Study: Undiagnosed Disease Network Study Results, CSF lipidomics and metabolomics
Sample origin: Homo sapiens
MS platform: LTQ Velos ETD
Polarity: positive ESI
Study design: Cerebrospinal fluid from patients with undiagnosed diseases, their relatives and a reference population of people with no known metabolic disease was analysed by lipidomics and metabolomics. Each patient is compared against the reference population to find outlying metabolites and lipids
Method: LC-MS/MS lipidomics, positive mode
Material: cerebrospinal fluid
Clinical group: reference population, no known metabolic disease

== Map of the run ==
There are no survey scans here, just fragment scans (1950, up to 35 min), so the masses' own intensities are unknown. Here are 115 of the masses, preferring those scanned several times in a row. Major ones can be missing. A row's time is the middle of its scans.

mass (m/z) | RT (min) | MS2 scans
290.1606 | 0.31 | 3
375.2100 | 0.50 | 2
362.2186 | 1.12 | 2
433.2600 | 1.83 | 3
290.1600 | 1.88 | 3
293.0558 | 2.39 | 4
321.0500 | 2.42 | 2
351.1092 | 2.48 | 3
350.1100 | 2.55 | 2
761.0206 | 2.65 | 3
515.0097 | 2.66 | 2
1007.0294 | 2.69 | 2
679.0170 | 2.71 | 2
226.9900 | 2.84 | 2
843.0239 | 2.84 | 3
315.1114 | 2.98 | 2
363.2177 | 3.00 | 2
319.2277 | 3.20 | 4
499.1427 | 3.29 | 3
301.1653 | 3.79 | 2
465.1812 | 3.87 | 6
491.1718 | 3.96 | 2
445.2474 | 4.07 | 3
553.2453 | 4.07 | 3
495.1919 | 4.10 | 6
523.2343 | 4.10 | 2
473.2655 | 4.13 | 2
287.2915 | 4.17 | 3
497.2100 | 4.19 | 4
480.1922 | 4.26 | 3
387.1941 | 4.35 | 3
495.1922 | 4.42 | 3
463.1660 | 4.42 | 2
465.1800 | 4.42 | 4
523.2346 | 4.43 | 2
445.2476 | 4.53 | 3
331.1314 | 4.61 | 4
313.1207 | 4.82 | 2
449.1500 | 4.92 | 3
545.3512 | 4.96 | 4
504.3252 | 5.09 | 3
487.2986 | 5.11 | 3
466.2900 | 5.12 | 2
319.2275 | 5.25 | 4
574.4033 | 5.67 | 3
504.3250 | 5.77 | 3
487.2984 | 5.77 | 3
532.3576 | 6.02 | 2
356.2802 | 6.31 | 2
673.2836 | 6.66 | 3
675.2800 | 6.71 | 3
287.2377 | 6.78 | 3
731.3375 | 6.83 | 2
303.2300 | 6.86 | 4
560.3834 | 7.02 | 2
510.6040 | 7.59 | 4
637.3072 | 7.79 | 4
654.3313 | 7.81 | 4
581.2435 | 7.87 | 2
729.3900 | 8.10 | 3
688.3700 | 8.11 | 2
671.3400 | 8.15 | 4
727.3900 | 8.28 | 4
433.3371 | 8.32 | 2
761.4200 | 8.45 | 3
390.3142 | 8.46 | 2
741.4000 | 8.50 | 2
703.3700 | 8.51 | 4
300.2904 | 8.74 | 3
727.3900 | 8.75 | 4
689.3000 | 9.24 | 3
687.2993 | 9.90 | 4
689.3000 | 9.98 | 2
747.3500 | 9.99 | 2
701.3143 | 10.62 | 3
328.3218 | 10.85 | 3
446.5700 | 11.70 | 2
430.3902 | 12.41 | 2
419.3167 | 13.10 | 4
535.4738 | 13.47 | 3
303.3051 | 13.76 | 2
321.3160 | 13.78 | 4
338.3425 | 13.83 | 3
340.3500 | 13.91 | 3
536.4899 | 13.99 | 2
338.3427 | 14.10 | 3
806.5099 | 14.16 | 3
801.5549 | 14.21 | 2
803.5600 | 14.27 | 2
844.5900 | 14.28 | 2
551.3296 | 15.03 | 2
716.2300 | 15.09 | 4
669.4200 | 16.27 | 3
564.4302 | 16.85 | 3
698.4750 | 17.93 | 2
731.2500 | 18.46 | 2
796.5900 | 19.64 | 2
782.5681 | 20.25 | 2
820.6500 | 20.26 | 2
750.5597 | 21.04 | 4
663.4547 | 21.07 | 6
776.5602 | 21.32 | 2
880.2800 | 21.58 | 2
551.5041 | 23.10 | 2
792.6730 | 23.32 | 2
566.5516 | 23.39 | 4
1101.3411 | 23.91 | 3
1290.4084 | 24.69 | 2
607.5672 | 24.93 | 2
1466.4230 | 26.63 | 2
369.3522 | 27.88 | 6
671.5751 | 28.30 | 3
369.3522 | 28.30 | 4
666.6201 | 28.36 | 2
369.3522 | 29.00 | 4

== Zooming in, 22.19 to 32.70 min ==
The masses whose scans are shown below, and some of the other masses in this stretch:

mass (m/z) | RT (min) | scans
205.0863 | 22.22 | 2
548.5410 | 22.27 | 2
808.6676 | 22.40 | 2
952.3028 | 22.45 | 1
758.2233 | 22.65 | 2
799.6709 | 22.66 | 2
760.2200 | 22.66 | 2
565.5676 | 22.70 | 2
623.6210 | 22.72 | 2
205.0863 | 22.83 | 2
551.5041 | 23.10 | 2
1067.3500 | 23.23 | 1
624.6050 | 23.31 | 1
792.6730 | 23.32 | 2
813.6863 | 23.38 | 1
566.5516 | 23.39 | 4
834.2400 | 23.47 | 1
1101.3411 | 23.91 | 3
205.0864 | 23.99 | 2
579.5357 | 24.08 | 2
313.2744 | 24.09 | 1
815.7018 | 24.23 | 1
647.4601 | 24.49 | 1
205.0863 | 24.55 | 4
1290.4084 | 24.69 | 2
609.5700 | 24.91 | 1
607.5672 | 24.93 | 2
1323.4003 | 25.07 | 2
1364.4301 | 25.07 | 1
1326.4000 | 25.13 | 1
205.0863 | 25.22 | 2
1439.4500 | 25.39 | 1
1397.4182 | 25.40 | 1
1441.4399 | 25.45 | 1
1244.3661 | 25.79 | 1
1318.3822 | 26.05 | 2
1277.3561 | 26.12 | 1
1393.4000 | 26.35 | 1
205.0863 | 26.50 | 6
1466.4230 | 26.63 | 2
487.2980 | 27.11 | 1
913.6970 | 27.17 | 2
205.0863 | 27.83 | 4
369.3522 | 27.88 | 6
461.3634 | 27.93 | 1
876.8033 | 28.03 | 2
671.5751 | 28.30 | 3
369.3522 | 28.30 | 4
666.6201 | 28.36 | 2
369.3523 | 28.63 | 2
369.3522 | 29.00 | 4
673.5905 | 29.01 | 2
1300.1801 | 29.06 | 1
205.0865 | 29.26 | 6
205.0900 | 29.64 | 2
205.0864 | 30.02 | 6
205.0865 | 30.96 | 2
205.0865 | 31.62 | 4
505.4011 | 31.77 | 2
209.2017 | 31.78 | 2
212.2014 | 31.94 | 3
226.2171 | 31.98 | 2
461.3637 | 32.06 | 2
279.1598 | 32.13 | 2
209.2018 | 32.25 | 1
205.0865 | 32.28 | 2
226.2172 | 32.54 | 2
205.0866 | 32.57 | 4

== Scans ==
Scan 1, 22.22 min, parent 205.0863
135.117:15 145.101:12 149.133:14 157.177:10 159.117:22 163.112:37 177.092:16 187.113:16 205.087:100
Best ion formula, uncertain: C12H13O3+. This scan alone may not settle the call.

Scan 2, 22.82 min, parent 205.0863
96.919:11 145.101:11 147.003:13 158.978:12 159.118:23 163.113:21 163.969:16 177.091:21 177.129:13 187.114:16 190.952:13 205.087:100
Composition C12H13O3+; not identified further. This scan alone may not settle the call.

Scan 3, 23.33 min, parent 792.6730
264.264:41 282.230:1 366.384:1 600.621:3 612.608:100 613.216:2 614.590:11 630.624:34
Probably HexCer 42:2;O2, C48H91NO8, as [M+H-H2O]+. This scan alone may not settle the call.
Peak formulas, by exact mass: 630.624 C42H80NO2+ | 614.590 C41H76NO2+ | 612.608 C42H78NO+

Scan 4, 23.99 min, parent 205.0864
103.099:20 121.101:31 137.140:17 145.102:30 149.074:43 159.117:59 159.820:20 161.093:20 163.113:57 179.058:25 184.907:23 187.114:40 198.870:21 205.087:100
Composition C12H13O3+; not identified further. This scan alone may not settle the call.

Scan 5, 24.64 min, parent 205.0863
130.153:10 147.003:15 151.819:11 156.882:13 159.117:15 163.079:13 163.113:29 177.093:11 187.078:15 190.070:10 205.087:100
Composition C12H13O3+; not identified further. This scan alone may not settle the call.

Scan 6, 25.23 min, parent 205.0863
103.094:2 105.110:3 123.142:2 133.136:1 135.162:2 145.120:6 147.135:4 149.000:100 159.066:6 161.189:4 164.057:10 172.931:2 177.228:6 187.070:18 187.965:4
Composition C12H13O3+; not identified further. This scan alone may not settle the call. Much of the strong signal is not assigned to this ion.

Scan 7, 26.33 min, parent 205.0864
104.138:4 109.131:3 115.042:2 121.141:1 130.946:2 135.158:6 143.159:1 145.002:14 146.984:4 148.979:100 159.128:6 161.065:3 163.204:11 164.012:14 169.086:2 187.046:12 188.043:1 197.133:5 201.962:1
Best ion formula, uncertain: C12H13O3+. This scan alone may not settle the call. Much of the strong signal is not assigned to this ion.

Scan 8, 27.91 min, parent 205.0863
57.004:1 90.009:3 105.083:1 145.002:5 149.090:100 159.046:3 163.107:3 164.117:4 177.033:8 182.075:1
Best ion formula, uncertain: C12H13O3+. This scan alone may not settle the call. Much of the strong signal is not assigned to this ion.

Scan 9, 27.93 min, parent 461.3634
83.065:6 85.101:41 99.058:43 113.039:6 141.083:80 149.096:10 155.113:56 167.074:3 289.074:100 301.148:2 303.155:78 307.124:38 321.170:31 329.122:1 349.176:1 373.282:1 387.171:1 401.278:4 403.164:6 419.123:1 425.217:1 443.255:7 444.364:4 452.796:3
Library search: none. No formula scored well. Fragments with one fitting formula: 113.039 C9H5+, 85.101 C6H13+.

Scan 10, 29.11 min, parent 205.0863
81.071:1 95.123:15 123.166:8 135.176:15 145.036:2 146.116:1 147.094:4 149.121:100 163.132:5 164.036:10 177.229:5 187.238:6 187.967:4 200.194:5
Composition C12H13O3+; not identified further. This scan alone may not settle the call. Much of the strong signal is not assigned to this ion.

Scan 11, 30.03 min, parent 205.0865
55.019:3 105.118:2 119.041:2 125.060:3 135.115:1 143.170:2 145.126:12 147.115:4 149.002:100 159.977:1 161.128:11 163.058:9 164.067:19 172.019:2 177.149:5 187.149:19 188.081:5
Best ion formula, uncertain: C12H13O3+. This scan alone may not settle the call. Much of the strong signal is not assigned to this ion.

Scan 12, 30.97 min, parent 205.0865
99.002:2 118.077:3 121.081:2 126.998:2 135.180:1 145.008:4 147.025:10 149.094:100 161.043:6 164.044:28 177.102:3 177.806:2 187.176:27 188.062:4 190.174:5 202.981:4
Best ion formula, uncertain: C12H13O3+. This scan alone may not settle the call. Much of the strong signal is not assigned to this ion.

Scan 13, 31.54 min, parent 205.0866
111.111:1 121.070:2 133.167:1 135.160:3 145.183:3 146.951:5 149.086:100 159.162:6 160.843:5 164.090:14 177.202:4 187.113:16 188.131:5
Best ion formula, uncertain: C12H13O3+. This scan alone may not settle the call. Much of the strong signal is not assigned to this ion.

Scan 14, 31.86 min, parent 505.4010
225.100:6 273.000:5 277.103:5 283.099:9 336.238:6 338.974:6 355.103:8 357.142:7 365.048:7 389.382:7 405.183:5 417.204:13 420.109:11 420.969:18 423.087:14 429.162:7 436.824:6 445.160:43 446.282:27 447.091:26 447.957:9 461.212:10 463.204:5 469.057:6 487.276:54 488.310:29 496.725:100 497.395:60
Best ion formula, uncertain: C30H53N2O4+. This scan alone may not settle the call. Much of the strong signal is not assigned to this ion.

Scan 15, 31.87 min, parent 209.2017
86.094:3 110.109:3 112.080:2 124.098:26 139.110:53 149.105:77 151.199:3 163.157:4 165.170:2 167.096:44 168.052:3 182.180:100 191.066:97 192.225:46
Best ion formula, uncertain: C13H25N2+.

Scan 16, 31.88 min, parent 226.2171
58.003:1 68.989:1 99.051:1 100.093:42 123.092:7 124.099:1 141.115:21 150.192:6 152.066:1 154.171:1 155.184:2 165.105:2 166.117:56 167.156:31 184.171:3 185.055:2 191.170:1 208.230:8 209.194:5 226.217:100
Best ion formula, uncertain: C14H28NO+. This scan alone may not settle the call.

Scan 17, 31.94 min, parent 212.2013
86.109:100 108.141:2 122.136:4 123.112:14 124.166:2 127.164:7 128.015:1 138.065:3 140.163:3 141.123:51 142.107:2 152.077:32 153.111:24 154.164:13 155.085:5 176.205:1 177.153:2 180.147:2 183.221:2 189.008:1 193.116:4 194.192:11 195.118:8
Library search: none. No formula scored well. Losses from the precursor: H2O to 194.192.

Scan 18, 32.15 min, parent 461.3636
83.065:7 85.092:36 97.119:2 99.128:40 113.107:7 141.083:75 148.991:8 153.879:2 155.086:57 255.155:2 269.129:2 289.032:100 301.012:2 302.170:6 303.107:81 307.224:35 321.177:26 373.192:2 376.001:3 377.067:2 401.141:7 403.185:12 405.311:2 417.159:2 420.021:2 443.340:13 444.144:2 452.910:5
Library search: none. No formula scored well. Fragments with one fitting formula: 155.086 C12H11+, 113.107 C6H13N2+.

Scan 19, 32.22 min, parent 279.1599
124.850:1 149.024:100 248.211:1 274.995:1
Likely formula C16H22O4 ([M+H]+, ion C16H23O4+). Class: Benzene and substituted derivatives.
Chance of each structure for C16H22O4 [M+H]+: Dibutyl phthalate, CCCCOC(=O)c1ccccc1C(=O)OCCCC (0.30) | Octyl hydrogen phthalate, CCCCCCCCOC(=O)c1ccccc1C(=O)O (0.06) | Diisobutyl phthalate, CC(C)COC(=O)c1ccccc1C(=O)OCC(C)C (0.06) | something else (0.58)
Peak formulas, by exact mass: 149.024 C8H5O3+

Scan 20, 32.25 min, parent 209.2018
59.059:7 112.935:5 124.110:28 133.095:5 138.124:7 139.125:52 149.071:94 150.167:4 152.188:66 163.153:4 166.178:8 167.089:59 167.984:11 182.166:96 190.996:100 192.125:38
Best ion formula, uncertain: C13H25N2+. This scan alone may not settle the call.

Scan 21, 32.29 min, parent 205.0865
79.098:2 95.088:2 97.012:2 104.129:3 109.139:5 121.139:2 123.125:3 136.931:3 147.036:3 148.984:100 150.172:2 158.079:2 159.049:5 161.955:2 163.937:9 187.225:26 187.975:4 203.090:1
Best ion formula, uncertain: C12H13O3+. This scan alone may not settle the call. Much of the strong signal is not assigned to this ion.

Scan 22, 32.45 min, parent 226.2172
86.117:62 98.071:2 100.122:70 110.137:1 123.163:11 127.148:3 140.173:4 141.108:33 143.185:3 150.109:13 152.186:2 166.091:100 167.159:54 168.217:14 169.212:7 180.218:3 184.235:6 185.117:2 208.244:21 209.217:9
Best ion formula, uncertain: C14H28NO+. This scan alone may not settle the call. Much of the strong signal is not assigned to this ion.

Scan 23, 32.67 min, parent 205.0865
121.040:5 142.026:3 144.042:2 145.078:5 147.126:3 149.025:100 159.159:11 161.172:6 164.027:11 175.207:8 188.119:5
Best ion formula, uncertain: C12H13O3+. This scan alone may not settle the call. Much of the strong signal is not assigned to this ion.

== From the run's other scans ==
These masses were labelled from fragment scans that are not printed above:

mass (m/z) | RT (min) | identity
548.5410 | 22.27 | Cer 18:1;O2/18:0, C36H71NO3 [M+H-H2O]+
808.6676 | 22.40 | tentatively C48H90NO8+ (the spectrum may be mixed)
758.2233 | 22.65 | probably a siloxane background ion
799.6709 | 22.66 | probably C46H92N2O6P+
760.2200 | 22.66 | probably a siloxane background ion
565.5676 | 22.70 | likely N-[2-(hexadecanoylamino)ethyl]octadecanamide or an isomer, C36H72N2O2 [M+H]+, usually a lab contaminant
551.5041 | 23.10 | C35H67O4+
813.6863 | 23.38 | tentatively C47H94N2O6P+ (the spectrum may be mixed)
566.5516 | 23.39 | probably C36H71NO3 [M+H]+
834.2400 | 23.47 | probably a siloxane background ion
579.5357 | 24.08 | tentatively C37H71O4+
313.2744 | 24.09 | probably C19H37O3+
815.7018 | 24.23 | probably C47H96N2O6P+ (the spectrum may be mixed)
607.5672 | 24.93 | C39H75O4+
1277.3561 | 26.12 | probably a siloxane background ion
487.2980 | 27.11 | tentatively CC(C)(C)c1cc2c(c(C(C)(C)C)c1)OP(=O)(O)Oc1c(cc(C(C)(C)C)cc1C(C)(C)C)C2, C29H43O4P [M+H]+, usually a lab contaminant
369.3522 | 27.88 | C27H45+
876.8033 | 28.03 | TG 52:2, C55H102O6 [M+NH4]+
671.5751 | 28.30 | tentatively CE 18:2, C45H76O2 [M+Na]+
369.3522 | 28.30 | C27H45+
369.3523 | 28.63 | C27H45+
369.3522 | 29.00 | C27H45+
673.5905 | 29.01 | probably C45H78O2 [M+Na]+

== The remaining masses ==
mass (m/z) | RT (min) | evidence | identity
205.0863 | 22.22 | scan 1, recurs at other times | tentatively C12H13O3+ (perhaps background, or a peak's tail)
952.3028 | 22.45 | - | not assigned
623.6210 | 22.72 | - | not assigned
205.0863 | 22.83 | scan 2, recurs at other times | probably C12H13O3+ (perhaps background, or a peak's tail)
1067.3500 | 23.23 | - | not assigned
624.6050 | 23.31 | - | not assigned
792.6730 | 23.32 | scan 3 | likely HexCer 42:2;O2, C48H91NO8 [M+H-H2O]+
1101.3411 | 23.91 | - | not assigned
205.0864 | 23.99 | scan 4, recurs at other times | probably C12H13O3+ (perhaps background, or a peak's tail)
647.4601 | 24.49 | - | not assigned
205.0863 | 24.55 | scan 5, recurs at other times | probably C12H13O3+ (perhaps background, or a peak's tail)
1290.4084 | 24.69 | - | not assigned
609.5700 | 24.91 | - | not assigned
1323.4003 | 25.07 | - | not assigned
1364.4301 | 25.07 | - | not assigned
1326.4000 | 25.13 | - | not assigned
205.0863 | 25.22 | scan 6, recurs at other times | probably C12H13O3+ (the spectrum may be mixed) (perhaps background, or a peak's tail)
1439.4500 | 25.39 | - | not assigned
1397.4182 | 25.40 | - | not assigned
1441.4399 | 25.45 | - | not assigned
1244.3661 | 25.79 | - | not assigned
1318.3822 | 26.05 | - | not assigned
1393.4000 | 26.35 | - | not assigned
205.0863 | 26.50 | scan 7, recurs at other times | tentatively C12H13O3+ (the spectrum may be mixed) (perhaps background, or a peak's tail)
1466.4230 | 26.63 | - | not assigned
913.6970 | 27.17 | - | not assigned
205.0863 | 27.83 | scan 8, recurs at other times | tentatively C12H13O3+ (the spectrum may be mixed) (perhaps background, or a peak's tail)
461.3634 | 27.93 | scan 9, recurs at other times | not assigned (perhaps background, or a peak's tail)
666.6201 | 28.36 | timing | probably [M+NH4]+ of the molecule that gives 671.5751 (tentatively CE 18:2)
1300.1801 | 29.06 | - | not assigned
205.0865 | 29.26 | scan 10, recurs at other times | probably C12H13O3+ (the spectrum may be mixed) (perhaps background, or a peak's tail)
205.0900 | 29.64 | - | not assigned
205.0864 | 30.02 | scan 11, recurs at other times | tentatively C12H13O3+ (the spectrum may be mixed) (perhaps background, or a peak's tail)
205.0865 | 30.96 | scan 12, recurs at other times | tentatively C12H13O3+ (the spectrum may be mixed) (perhaps background, or a peak's tail)
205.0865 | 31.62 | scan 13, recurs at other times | tentatively C12H13O3+ (the spectrum may be mixed) (perhaps background, or a peak's tail)
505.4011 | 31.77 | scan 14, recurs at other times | tentatively C30H53N2O4+ (the spectrum may be mixed) (perhaps background, or a peak's tail)
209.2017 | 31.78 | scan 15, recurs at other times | tentatively C13H25N2+ (perhaps background, or a peak's tail)
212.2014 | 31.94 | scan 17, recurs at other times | not assigned (perhaps background, or a peak's tail)
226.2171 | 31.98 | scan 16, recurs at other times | tentatively C14H28NO+ (perhaps background, or a peak's tail)
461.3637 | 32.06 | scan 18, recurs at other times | not assigned (perhaps background, or a peak's tail)
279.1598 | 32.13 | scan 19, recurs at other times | probably C16H22O4 [M+H]+ (perhaps background, or a peak's tail)
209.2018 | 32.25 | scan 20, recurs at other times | tentatively C13H25N2+ (perhaps background, or a peak's tail)
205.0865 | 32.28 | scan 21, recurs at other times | tentatively C12H13O3+ (the spectrum may be mixed) (perhaps background, or a peak's tail)
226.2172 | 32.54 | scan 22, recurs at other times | tentatively C14H28NO+ (the spectrum may be mixed) (perhaps background, or a peak's tail)
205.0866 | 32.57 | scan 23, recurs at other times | tentatively C12H13O3+ (the spectrum may be mixed) (perhaps background, or a peak's tail)

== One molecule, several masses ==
- At 28.30 min, 2 masses probably come from one molecule, tentatively CE 18:2 (C45H76O2): 671.5751 [M+Na]+ and 666.6201 [M+NH4]+.